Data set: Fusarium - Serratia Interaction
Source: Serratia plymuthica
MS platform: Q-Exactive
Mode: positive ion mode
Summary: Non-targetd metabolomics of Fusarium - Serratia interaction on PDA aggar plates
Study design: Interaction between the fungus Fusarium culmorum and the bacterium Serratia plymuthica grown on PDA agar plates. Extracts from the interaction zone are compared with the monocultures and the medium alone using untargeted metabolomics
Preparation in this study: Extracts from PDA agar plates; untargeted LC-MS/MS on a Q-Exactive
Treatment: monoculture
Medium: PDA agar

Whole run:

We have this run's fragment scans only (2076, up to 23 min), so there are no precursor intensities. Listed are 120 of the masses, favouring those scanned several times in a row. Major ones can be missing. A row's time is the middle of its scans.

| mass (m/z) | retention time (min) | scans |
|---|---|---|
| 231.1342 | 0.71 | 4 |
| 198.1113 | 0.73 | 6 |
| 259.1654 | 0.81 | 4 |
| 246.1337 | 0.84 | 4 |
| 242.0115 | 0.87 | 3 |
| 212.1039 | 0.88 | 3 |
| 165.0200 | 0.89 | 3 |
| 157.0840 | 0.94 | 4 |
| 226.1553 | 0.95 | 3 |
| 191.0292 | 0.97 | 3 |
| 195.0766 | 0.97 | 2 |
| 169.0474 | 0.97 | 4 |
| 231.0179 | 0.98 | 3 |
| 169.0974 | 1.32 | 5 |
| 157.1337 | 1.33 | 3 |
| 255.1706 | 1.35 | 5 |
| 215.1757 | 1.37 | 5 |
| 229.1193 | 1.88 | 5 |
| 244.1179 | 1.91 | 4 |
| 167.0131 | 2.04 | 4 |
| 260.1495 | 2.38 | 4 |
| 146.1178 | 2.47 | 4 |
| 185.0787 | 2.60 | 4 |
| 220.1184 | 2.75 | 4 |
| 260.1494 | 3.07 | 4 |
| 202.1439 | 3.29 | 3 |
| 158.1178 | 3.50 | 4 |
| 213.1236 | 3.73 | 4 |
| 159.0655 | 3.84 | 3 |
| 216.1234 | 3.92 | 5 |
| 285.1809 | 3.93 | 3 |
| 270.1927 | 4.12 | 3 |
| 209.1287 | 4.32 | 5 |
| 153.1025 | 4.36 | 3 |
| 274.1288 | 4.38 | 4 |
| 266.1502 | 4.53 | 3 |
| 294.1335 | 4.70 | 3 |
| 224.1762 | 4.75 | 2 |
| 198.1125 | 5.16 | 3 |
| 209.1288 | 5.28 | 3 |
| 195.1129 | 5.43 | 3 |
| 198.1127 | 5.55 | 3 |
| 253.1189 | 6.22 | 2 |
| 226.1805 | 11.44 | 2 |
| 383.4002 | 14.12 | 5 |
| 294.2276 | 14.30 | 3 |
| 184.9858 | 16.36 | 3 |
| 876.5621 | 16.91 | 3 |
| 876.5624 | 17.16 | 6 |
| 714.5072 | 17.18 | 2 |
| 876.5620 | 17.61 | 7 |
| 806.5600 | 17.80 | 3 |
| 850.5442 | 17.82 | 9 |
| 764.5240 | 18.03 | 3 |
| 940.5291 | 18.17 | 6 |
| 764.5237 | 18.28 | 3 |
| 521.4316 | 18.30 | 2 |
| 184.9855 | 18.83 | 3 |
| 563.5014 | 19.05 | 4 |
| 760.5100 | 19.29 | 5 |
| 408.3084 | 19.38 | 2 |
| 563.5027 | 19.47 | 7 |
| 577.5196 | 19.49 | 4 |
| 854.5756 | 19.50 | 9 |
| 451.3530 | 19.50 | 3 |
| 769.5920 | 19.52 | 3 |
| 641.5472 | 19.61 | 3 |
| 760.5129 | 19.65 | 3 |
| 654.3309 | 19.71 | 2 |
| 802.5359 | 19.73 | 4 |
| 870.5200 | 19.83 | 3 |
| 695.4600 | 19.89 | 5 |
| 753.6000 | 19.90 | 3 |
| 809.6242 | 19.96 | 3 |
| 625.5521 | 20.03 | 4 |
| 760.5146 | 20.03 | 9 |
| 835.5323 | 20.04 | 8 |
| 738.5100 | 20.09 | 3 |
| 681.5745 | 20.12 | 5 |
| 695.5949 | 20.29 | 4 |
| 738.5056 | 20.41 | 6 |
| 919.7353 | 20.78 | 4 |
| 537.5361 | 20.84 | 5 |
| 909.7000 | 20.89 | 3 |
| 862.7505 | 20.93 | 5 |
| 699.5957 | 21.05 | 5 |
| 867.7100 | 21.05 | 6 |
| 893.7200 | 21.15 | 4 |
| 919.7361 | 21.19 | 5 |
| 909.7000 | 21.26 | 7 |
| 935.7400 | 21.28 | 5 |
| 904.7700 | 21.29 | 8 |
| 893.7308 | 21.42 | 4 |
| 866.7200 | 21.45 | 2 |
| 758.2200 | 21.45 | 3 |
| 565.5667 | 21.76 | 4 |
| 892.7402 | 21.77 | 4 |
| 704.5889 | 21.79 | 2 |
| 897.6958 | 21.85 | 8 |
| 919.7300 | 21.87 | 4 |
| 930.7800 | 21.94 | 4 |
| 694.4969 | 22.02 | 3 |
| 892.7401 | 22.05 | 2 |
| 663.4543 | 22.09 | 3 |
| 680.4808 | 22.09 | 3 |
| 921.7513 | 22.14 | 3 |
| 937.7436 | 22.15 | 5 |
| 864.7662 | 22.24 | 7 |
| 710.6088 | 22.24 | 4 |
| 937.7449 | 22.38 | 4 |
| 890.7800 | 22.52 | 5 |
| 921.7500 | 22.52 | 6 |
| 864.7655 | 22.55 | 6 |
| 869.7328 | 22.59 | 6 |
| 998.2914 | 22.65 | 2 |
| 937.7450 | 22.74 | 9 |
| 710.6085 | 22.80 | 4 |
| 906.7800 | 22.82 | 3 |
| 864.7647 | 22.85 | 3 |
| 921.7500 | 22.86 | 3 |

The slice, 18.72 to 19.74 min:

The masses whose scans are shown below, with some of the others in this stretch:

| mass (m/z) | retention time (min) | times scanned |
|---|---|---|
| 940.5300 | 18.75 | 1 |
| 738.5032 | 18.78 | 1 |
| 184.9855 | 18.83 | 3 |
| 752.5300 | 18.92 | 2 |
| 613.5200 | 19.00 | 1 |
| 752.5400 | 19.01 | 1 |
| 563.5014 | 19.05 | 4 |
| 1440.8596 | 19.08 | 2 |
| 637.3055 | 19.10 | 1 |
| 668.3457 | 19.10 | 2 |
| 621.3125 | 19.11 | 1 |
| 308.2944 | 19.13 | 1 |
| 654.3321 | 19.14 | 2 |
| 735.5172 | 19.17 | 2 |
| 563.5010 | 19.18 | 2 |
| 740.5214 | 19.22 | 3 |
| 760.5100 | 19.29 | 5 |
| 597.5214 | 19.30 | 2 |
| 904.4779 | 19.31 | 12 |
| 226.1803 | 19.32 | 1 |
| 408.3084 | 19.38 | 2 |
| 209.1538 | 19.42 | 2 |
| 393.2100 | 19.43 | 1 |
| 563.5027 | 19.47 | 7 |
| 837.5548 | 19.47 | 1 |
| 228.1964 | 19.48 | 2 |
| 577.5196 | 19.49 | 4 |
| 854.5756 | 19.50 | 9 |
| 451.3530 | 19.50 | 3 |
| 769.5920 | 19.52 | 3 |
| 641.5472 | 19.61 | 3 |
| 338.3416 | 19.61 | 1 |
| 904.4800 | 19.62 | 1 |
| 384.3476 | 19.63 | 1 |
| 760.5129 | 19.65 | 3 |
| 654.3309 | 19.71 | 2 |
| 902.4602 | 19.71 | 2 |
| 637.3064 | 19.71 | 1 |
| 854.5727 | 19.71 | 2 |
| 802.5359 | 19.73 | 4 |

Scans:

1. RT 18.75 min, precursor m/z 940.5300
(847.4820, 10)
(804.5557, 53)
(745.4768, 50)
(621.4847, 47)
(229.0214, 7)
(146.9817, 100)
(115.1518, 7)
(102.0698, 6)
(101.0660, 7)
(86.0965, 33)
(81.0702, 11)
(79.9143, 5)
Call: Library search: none. Formula: undetermined. Low-mass fragments fit 86.0965 C5H12N+, 81.0702 C6H9+. Commonly read as 86.0965 (leucine or isoleucine immonium), though other structures fit.

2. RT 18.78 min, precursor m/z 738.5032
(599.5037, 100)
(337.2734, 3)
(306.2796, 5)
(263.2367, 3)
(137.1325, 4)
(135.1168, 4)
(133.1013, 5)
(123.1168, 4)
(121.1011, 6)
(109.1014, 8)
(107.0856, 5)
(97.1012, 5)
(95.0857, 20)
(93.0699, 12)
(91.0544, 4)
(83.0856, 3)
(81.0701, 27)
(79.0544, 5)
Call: Likely formula C39H74NO8P ([M+Na]+, ion C39H74NNaO8P+).
Peaks:
79.0544: C6H7+
81.0701: C6H9+
93.0699: C7H9+
95.0857: C7H11+
97.1012: C7H13+
107.0856: C8H11+
109.1014: C8H13+
121.1011: C9H13+
123.1168: C9H15+
133.1013: C10H13+
306.2796: C20H36NO+
599.5037: C37H68NaO4+

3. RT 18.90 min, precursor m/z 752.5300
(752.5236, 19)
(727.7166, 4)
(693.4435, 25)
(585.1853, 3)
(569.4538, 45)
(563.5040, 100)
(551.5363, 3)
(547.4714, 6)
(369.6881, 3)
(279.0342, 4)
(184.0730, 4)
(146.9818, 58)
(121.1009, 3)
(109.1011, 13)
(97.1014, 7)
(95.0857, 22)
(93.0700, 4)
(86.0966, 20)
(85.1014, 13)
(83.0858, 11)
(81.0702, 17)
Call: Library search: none. Formula: undetermined. Low-mass fragments fit 109.1011 C8H13+, 97.1014 C7H13+, 95.0857 C7H11+, 86.0966 C5H12N+, 85.1014 C6H13+, 83.0858 C6H11+, 81.0702 C6H9+.

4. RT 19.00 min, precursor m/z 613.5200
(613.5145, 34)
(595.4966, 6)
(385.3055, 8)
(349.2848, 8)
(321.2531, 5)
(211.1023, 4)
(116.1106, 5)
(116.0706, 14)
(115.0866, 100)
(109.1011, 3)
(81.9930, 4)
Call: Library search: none. Formula: undetermined. Low-mass fragments fit 116.0706 C5H10NO2+, 115.0866 C5H11N2O+.

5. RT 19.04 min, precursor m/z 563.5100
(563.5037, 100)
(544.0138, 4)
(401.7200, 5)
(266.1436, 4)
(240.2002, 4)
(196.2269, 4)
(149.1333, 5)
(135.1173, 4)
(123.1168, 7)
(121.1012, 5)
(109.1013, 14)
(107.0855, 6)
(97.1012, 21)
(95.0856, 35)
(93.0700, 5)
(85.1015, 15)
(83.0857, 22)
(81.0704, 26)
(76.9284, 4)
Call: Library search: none. Formula: undetermined. Low-mass fragments fit 149.1333 C11H17+, 135.1173 C10H15+, 123.1168 C9H15+, 121.1012 C9H13+, 109.1013 C8H13+, 107.0855 C8H11+, 97.1012 C7H13+, 95.0856 C7H11+, 93.0700 C7H9+, 85.1015 C6H13+, 83.0857 C6H11+, 81.0704 C6H9+.

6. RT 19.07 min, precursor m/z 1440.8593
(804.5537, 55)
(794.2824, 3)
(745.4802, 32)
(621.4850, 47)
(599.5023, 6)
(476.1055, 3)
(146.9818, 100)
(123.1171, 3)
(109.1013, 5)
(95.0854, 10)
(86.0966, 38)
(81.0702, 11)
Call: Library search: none. Formula: undetermined. Low-mass fragments fit 95.0854 C7H11+, 86.0966 C5H12N+, 81.0702 C6H9+. Commonly read as 86.0966 (leucine or isoleucine immonium), though other structures fit.

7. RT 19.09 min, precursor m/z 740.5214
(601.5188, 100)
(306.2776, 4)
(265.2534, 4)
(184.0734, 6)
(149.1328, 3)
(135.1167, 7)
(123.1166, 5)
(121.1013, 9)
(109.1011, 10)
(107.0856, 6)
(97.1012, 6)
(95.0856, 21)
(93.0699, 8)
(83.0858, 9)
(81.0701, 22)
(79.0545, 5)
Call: Best ion formula, uncertain: C41H75NO8P+.
Peaks:
79.0545: C6H7+
81.0701: C6H9+
83.0858: C6H11+
93.0699: C7H9+
95.0856: C7H11+
97.1012: C7H13+
107.0856: C8H11+
109.1011: C8H13+
121.1013: C9H13+
123.1166: C9H15+
135.1167: C10H15+
184.0734: C5H15NO4P+
601.5188: C39H69O4+

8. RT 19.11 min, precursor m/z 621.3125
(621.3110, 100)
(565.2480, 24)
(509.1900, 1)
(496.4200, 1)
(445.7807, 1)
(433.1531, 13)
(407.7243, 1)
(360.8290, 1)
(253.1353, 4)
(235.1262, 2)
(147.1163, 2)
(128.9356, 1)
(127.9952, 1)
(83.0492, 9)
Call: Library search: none. Formula: undetermined. Neutral losses: C4H8 to 565.2480. Low-mass fragments fit 147.1163 C11H15+, 83.0492 C5H7O+.

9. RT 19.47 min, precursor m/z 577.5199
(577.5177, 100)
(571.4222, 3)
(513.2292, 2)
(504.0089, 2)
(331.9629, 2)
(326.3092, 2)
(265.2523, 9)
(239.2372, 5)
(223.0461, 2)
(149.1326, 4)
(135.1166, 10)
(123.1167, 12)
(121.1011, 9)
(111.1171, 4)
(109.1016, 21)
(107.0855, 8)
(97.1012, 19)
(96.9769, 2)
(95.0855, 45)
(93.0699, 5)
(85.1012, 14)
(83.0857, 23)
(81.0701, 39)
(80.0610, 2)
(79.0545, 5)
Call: The ion is C37H69O4+.
Peaks:
79.0545: C6H7+
81.0701: C6H9+
83.0857: C6H11+
85.1012: C6H13+
93.0699: C7H9+
95.0855: C7H11+
97.1012: C7H13+
107.0855: C8H11+
109.1016: C8H13+
111.1171: C8H15+
121.1011: C9H13+
123.1167: C9H15+
135.1166: C10H15+
149.1326: C11H17+
239.2372: C16H31O+
265.2523: C18H33O+
577.5177: C37H69O4+ precursor

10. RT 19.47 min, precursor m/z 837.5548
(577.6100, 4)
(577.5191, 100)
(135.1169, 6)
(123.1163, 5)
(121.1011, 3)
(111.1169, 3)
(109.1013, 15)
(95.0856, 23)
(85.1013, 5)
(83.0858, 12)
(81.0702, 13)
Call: Likely formula C43H81O13P ([M+H]+, ion C43H82O13P+).
Peaks:
81.0702: C6H9+
83.0858: C6H11+
85.1013: C6H13+
95.0856: C7H11+
109.1013: C8H13+
123.1163: C9H15+
135.1169: C10H15+
577.5191: C37H69O4+

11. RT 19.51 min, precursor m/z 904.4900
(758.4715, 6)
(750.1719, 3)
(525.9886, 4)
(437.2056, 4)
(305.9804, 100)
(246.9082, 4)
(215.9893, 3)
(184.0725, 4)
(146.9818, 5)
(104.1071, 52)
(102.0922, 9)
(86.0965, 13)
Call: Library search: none. Formula: undetermined. Low-mass fragments fit 104.1071 C5H14NO+, 102.0922 C5H12NO+, 86.0965 C5H12N+. Commonly read as 104.1071 (choline), though other structures fit.

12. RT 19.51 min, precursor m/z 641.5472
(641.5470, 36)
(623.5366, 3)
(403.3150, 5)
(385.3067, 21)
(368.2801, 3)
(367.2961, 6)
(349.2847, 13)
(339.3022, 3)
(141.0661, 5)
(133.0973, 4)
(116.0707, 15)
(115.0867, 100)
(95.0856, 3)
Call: Likely formula C37H72N2O6 ([M+H]+, ion C37H73N2O6+).
Peaks:
115.0867: C5H11N2O+
116.0707: C5H10NO2+
141.0661: C6H9N2O2+
349.2847: C21H37N2O2+
367.2961: C21H39N2O3+
385.3067: C21H41N2O4+
403.3150: C21H43N2O5+
641.5470: C37H73N2O6+ precursor

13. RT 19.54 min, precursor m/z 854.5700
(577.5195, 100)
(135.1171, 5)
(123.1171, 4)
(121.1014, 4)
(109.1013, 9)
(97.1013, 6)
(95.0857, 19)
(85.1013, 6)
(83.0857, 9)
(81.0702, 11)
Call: [M+NH4]+ of PI 34:1, C43H81O13P.
Peaks:
81.0702: C6H9+
83.0857: C6H11+
85.1013: C6H13+
95.0857: C7H11+
97.1013: C7H13+
109.1013: C8H13+
121.1014: C9H13+
123.1171: C9H15+
135.1171: C10H15+
577.5195: C37H69O4+

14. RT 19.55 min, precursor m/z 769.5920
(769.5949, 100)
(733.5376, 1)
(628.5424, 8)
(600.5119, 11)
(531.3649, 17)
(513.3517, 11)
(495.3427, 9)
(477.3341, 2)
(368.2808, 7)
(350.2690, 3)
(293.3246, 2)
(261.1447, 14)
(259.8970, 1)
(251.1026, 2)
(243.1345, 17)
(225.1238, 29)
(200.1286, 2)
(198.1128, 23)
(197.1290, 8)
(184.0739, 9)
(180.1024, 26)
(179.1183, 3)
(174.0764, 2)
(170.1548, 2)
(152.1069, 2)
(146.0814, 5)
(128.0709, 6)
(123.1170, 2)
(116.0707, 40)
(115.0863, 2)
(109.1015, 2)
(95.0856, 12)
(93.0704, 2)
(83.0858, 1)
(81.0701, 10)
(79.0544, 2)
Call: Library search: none. Formula: undetermined. Low-mass fragments fit 146.0814 C6H12NO3+, 128.0709 C6H10NO2+, 123.1170 C9H15+, 116.0707 C5H10NO2+, 115.0863 C5H11N2O+, 109.1015 C8H13+, 95.0856 C7H11+, 81.0701 C6H9+, 79.0544 C6H7+.

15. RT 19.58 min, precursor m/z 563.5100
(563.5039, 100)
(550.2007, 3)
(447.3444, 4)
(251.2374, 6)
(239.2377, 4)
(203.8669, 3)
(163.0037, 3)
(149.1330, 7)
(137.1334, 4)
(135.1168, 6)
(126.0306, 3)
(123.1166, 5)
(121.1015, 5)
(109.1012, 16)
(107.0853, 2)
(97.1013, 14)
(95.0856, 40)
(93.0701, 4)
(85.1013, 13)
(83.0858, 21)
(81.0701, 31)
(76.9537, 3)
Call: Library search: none. Formula: undetermined. Low-mass fragments fit 149.1330 C11H17+, 137.1334 C10H17+, 135.1168 C10H15+, 123.1166 C9H15+, 121.1015 C9H13+, 109.1012 C8H13+, 107.0853 C8H11+, 97.1013 C7H13+, 95.0856 C7H11+, 93.0701 C7H9+, 85.1013 C6H13+, 83.0858 C6H11+, 81.0701 C6H9+.

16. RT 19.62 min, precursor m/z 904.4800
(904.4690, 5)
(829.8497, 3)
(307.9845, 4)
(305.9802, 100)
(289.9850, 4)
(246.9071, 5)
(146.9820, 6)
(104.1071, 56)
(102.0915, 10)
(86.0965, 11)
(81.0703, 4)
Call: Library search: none. Formula: undetermined. Low-mass fragments fit 104.1071 C5H14NO+, 102.0915 C5H12NO+, 86.0965 C5H12N+. Commonly read as 104.1071 (choline), though other structures fit.

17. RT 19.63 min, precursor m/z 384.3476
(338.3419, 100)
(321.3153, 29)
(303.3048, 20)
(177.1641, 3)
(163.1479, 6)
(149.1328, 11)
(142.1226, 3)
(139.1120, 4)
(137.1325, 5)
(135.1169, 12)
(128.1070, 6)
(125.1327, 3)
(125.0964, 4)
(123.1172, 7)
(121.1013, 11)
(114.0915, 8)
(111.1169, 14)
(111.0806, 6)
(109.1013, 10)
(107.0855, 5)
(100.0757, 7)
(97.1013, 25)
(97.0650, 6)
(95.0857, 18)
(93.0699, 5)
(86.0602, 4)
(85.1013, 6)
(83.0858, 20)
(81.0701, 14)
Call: Likely formula C23H45NO3 ([M+H]+, ion C23H46NO3+).
Candidates for C23H45NO3 [M+H]+, with the chance of each:
23-amino-23-oxotricosanoic acid, NC(=O)CCCCCCCCCCCCCCCCCCCCCC(=O)O (0.14)
not listed (0.86)
Peaks:
81.0701: C6H9+
83.0858: C6H11+
85.1013: C6H13+
93.0699: C7H9+
95.0857: C7H11+
97.0650: C6H9O+
97.1013: C7H13+
100.0757: C5H10NO+
107.0855: C8H11+
109.1013: C8H13+
111.0806: C7H11O+
111.1169: C8H15+
114.0915: C6H12NO+
121.1013: C9H13+
123.1172: C9H15+
125.0964: C8H13O+
128.1070: C7H14NO+
135.1169: C10H15+
137.1325: C10H17+
139.1120: C9H15O+
149.1328: C11H17+
163.1479: C12H19+
303.3048: C22H39+
321.3153: C22H41O+ (loss of CH5NO2)
338.3419: C22H44NO+ (loss of CH2O2)

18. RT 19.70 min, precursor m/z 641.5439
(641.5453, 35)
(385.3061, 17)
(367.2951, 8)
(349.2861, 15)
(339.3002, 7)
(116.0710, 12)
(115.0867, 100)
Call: Likely formula C37H72N2O6 ([M+H]+, ion C37H73N2O6+).
Peaks:
115.0867: C5H11N2O+
116.0710: C5H10NO2+
339.3002: C20H39N2O2+
349.2861: C21H37N2O2+
367.2951: C21H39N2O3+
385.3061: C21H41N2O4+
641.5453: C37H73N2O6+ precursor

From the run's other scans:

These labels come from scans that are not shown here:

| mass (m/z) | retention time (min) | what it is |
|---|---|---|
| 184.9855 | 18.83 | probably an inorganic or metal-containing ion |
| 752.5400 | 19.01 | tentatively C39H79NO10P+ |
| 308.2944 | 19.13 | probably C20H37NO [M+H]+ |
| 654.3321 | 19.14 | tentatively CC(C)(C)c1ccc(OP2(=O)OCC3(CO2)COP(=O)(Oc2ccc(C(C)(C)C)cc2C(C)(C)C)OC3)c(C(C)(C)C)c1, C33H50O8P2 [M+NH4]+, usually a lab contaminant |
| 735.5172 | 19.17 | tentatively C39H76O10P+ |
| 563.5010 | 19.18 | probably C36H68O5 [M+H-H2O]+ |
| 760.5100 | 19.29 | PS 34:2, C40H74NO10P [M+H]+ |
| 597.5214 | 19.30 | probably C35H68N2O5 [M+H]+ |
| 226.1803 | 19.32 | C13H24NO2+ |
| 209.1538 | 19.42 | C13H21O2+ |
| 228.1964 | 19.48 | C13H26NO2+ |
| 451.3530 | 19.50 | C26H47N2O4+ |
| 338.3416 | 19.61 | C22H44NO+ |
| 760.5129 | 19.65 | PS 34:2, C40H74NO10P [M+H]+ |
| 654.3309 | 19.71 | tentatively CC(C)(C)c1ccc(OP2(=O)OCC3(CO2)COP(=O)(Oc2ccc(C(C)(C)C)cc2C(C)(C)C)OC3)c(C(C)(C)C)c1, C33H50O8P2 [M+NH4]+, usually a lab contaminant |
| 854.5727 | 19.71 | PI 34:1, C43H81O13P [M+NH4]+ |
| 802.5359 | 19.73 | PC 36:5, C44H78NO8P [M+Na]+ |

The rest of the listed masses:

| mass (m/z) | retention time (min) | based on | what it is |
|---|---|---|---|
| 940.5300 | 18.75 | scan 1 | unknown |
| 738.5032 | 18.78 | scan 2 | probably C39H74NO8P [M+Na]+ |
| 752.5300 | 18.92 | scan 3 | unknown |
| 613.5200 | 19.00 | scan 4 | unknown |
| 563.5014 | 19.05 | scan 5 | unknown |
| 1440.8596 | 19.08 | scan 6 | unknown |
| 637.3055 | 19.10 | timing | probably [M+H]+ of the molecule that gives 654.3321 (C33H50O8P2), usually a lab contaminant |
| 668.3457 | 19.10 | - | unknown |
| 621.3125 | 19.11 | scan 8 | unknown |
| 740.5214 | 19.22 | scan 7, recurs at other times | tentatively C41H75NO8P+ (perhaps background, or a peak's tail) |
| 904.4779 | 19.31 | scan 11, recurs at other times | unknown (perhaps background, or a peak's tail) |
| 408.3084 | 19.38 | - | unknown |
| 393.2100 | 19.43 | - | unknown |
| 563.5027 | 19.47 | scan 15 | unknown |
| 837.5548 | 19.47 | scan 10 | probably C43H81O13P [M+H]+ |
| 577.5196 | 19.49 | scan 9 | C37H69O4+ |
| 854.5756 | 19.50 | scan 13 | PI 34:1, C43H81O13P [M+NH4]+ |
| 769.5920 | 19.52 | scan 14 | unknown |
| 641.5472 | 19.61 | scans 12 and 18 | probably C37H72N2O6 [M+H]+ |
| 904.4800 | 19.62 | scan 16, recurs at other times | unknown (perhaps background, or a peak's tail) |
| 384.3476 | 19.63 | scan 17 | probably C23H45NO3 [M+H]+ |
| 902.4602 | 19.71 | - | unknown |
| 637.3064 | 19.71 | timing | probably [M+H]+ of the molecule that gives 654.3309 (C33H50O8P2), usually a lab contaminant |

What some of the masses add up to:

- At 19.14 min, 2 masses probably come from one molecule, tentatively CC(C)(C)c1ccc(OP2(=O)OCC3(CO2)COP(=O)(Oc2ccc(C(C)(C)C)cc2C(C)(C)C)OC3)c(C(C)(C)C)c1 (C33H50O8P2), usually a lab contaminant: 654.3321 [M+NH4]+ and 637.3055 [M+H]+.
- At 19.71 min, 2 masses probably come from one molecule, tentatively CC(C)(C)c1ccc(OP2(=O)OCC3(CO2)COP(=O)(Oc2ccc(C(C)(C)C)cc2C(C)(C)C)OC3)c(C(C)(C)C)c1 (C33H50O8P2), usually a lab contaminant: 654.3309 [M+NH4]+ and 637.3064 [M+H]+.